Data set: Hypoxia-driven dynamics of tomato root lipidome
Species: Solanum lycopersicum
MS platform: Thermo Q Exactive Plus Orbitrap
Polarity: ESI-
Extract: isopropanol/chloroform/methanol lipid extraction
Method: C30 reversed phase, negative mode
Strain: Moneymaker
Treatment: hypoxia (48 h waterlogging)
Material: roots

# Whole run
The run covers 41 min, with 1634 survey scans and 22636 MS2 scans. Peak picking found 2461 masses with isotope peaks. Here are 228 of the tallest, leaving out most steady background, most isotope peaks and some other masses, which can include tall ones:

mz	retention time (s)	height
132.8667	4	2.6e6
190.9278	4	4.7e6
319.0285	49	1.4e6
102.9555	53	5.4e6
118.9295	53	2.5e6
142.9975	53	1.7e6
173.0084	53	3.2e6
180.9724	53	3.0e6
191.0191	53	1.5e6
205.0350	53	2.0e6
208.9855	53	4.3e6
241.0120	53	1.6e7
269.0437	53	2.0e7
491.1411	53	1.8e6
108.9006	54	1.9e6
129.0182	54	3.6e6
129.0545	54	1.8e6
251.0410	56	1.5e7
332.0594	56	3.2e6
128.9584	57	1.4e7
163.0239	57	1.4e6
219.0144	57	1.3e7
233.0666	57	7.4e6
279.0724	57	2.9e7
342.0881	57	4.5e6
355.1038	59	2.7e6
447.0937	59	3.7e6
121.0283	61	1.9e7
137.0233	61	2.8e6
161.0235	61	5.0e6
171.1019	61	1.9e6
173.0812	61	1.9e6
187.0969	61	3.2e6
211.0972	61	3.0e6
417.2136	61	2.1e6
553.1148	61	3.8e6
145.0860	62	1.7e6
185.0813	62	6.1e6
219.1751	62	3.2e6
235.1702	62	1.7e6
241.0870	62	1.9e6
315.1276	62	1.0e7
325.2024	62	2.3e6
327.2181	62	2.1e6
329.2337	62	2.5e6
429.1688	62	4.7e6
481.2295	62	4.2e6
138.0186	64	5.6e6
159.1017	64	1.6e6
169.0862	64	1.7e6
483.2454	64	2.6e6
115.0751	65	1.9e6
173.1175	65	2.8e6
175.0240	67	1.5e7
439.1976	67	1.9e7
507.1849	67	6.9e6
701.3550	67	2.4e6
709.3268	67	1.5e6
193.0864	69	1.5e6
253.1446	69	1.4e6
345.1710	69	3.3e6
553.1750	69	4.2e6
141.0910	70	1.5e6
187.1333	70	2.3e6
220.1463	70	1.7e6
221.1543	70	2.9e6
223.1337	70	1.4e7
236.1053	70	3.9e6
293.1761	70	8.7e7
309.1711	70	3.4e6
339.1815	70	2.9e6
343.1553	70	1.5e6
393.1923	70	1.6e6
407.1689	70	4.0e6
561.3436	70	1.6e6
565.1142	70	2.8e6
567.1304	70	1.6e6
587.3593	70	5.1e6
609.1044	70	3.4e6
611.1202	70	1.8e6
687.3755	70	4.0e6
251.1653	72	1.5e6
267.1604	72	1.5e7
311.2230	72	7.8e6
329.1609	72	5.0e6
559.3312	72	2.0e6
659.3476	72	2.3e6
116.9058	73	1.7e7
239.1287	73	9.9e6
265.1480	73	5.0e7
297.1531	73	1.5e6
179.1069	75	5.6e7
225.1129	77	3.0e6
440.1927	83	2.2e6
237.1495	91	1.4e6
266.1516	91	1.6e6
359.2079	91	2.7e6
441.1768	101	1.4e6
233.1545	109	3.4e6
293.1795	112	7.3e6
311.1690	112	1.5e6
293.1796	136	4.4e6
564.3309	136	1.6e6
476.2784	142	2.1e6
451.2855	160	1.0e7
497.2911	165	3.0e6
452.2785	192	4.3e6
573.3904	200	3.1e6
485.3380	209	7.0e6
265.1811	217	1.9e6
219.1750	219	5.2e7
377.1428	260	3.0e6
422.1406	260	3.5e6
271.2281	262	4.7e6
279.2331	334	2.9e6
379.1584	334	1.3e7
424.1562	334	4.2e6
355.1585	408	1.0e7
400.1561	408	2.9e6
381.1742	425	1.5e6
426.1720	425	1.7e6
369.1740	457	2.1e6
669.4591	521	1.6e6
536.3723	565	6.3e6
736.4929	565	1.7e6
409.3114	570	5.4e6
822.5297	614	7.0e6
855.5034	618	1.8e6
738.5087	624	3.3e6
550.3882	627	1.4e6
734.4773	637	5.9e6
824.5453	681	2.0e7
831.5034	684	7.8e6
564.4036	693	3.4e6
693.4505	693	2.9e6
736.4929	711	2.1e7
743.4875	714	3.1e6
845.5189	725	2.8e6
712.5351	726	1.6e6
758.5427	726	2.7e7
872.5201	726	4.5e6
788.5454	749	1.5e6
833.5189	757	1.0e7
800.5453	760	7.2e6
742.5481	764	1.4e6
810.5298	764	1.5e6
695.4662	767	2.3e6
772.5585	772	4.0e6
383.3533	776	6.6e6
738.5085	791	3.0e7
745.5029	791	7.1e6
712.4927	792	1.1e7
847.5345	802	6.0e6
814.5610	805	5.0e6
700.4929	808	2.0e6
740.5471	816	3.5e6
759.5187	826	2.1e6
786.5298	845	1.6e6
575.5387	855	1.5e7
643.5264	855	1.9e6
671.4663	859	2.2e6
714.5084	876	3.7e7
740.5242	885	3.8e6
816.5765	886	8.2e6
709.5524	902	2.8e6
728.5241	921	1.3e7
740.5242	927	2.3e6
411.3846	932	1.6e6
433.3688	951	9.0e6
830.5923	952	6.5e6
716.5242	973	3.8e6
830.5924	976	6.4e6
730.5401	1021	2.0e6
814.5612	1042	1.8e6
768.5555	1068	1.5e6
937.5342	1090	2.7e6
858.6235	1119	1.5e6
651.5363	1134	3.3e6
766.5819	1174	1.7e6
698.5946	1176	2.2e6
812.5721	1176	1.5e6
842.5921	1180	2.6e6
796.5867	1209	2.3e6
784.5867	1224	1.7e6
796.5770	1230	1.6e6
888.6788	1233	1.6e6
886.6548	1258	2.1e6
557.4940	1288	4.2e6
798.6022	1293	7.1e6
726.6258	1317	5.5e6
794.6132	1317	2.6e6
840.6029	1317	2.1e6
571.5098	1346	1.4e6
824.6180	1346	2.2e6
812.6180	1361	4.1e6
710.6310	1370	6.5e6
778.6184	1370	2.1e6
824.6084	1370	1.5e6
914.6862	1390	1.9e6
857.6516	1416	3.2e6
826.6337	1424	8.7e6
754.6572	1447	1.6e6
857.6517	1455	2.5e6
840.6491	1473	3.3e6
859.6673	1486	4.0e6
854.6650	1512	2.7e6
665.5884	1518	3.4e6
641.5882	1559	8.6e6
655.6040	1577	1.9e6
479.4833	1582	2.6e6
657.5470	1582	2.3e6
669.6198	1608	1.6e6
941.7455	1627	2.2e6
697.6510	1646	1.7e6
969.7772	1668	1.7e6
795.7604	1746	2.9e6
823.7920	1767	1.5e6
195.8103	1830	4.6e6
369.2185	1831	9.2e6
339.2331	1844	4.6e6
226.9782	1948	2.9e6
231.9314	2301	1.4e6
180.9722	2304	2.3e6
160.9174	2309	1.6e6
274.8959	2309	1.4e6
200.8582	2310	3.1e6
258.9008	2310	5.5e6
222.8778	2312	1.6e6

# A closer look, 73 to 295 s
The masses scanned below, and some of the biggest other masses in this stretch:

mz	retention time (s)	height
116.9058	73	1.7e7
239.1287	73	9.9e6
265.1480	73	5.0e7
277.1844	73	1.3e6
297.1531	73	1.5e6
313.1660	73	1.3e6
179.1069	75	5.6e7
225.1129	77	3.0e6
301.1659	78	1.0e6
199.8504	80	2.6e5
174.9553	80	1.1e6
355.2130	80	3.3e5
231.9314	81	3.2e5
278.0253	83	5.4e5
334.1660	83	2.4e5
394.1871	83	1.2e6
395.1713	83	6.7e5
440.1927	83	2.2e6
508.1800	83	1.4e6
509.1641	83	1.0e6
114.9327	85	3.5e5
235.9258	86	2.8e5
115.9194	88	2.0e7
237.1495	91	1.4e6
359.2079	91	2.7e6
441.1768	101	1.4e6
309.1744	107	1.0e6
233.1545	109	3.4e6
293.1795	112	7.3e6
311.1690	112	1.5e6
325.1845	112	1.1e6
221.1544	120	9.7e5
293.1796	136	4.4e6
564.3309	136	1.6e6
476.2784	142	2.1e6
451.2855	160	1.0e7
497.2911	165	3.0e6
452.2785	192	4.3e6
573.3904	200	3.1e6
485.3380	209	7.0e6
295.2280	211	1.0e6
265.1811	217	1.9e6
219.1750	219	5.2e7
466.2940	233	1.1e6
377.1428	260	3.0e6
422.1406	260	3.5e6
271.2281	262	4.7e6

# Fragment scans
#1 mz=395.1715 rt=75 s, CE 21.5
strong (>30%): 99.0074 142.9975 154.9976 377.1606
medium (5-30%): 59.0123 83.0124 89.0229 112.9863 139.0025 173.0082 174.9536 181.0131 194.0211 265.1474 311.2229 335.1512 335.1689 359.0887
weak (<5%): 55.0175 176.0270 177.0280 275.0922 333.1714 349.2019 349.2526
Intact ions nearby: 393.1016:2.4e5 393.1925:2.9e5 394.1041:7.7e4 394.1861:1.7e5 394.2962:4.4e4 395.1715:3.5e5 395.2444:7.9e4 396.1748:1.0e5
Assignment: Losses from the precursor: H2O to 377.1606. Best ion formula, uncertain: C20H27O8-.

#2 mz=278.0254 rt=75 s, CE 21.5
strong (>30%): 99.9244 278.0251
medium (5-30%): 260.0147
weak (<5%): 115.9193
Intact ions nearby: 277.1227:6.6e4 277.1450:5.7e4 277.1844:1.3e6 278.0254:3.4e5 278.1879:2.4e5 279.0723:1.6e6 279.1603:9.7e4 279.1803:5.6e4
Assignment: Likely inorganic or metal-containing ion.

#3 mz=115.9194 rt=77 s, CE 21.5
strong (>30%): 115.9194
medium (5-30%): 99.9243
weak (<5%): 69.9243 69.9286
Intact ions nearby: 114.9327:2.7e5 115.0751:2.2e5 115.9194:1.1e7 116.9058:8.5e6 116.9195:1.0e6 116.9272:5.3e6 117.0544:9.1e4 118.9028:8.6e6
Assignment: Likely inorganic or metal-containing ion. A better scan would help confirm this.

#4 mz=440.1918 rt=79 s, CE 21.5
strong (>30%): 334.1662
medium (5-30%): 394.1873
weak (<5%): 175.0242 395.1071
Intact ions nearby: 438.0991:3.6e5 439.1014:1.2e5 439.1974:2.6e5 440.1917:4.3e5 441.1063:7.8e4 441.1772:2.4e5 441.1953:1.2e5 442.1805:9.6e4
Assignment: Ion formula C21H30NO9-; adduct and structure open.

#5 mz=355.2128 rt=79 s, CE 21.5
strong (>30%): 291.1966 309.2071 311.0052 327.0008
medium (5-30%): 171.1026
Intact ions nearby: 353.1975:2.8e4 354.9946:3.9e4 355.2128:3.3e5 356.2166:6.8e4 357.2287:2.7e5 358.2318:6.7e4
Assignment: Ion formula C19H31O6-; adduct and structure open. Likely class: Fatty Acyls.

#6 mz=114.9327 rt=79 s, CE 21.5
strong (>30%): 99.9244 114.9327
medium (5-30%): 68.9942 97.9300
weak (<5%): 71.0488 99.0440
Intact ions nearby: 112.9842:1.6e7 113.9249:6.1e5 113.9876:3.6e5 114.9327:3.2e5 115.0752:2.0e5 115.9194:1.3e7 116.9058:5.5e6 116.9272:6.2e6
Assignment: Likely inorganic or metal-containing ion. A better scan would help confirm this. The spectrum may be mixed.

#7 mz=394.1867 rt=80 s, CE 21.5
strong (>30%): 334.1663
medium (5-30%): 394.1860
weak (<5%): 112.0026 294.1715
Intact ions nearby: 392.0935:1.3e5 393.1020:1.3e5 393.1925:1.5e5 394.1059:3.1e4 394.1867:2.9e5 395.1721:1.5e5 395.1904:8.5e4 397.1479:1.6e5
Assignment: Appears at about the same time as scan 4, and together they fit one molecule, C20H29NO7, as [M+HCOO]- there and [M-H]- here. So this ion is probably C20H28NO7-.

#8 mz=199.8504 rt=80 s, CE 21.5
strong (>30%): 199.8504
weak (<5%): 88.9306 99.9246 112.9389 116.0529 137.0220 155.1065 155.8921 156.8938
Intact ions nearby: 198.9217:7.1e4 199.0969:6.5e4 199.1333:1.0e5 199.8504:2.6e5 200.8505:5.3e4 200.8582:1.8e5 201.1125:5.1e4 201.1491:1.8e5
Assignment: Likely inorganic or metal-containing ion.

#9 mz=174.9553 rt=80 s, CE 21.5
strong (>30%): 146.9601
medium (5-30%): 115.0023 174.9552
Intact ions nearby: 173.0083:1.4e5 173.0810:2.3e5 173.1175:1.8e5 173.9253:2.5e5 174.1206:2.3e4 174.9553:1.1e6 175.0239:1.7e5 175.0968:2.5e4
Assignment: Likely inorganic or metal-containing ion.

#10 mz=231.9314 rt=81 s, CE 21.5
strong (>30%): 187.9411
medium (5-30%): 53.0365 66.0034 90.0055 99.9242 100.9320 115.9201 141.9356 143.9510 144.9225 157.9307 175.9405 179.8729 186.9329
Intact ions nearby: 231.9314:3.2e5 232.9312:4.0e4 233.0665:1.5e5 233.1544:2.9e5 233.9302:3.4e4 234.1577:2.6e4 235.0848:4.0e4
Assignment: Likely inorganic or metal-containing ion.

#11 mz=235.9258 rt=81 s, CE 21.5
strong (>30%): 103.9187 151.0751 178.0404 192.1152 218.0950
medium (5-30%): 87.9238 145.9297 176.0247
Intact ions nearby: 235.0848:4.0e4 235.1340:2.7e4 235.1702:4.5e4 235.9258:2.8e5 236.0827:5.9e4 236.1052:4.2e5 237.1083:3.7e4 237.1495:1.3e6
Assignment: Likely inorganic or metal-containing ion. A better scan would help confirm this. The spectrum may be mixed.

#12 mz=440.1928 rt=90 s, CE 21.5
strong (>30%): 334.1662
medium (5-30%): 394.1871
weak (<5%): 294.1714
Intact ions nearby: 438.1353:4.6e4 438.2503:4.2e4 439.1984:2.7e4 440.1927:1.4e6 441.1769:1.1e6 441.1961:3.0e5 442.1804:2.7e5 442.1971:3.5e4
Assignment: Ion formula C21H30NO9-; adduct and structure open.

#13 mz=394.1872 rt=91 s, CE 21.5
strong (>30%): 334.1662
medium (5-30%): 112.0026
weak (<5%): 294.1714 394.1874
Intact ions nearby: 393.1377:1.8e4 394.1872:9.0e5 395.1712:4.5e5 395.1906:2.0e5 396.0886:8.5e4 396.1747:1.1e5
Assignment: This mass peaks at the same time as that of scan 4, and the two masses fit one molecule, C20H29NO7, as [M+HCOO]- there and [M-H]- here. The ion is then C20H28NO7-.

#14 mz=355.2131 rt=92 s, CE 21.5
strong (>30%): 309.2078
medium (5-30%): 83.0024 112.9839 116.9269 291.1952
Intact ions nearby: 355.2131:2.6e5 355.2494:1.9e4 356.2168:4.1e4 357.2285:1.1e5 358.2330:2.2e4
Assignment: Ion formula C19H31O6-; adduct and structure open.

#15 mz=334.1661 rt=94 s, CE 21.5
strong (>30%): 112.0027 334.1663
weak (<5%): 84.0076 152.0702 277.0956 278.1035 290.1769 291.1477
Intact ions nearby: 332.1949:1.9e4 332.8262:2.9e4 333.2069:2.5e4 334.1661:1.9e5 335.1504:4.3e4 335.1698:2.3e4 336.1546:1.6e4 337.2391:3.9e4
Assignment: This mass peaks at the same time as that of scan 4, which has this ion among its fragments, so it may be a piece formed before the scan. Without that clue: Best ion formula, uncertain: C18H24NO5-.

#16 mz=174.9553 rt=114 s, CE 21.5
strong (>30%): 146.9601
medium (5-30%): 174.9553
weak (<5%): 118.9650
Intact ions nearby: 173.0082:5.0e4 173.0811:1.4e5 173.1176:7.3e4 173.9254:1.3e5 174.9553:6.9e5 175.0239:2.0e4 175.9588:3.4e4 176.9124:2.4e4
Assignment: Likely inorganic or metal-containing ion.

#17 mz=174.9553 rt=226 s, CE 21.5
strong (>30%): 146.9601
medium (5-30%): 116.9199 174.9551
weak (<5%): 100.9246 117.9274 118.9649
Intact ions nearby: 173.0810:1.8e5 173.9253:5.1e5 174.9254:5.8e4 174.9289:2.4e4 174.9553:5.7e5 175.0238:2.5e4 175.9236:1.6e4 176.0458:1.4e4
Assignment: Likely inorganic or metal-containing ion.

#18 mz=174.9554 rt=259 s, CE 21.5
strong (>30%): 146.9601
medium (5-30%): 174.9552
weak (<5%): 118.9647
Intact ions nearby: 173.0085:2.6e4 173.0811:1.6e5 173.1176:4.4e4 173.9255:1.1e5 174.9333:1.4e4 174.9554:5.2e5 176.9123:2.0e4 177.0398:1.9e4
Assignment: Likely inorganic or metal-containing ion.

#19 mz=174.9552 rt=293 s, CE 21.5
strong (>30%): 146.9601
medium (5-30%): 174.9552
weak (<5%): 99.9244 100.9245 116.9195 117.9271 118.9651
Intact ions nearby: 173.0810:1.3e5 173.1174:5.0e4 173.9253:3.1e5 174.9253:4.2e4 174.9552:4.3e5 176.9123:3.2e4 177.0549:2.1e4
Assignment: Likely inorganic or metal-containing ion.

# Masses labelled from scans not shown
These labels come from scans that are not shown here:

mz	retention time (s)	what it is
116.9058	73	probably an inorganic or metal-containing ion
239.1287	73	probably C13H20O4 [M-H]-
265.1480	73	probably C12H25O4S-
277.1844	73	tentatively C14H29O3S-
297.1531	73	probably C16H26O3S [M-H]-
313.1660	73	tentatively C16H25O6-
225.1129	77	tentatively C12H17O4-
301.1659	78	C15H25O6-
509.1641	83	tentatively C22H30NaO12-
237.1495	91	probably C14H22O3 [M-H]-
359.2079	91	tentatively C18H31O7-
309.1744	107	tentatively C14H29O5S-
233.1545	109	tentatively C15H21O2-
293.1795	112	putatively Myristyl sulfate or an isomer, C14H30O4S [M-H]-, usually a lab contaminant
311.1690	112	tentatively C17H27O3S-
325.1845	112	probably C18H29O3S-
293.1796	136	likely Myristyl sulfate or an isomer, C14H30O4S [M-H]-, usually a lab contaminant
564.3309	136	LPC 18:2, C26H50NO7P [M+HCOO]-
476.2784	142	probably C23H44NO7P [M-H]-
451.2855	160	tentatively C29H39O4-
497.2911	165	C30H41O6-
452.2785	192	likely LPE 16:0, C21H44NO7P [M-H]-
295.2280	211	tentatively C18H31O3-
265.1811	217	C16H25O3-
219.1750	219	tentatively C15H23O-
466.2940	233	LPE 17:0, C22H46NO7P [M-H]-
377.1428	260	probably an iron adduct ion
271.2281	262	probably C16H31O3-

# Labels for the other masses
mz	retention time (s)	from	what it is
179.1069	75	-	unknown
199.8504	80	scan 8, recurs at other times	probably an inorganic or metal-containing ion (perhaps background, or a peak's tail)
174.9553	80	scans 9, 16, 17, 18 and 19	probably an inorganic or metal-containing ion
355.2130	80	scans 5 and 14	C19H31O6-
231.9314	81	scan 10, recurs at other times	probably an inorganic or metal-containing ion (perhaps background, or a peak's tail)
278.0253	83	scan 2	probably an inorganic or metal-containing ion
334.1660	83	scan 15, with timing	C18H24NO5-, probably an in-source fragment of the molecule that gives 440.1927 (C20H29NO7)
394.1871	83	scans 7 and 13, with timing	probably [M-H]- of the molecule that gives 440.1927 (C20H29NO7)
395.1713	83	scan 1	tentatively C20H27O8-
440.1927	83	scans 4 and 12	C21H30NO9-, which with 394.1871, 508.1800 and 334.1660 fits [M+HCOO]- of C20H29NO7
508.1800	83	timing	probably [M+HCOO+HCOONa]- of the molecule that gives 440.1927 (C20H29NO7)
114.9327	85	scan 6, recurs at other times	probably an inorganic or metal-containing ion (perhaps background, or a peak's tail)
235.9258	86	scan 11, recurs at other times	probably an inorganic or metal-containing ion (perhaps background, or a peak's tail)
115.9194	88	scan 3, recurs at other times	probably an inorganic or metal-containing ion (perhaps background, or a peak's tail)
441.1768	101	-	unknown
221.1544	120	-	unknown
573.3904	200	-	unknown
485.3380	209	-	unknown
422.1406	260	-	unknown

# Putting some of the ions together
- At 83 s, 4 masses probably come from one molecule, C20H29NO7: 440.1927 [M+HCOO]-, 394.1871 [M-H]-, 508.1800 [M+HCOO+HCOONa]- and 334.1660 fragment.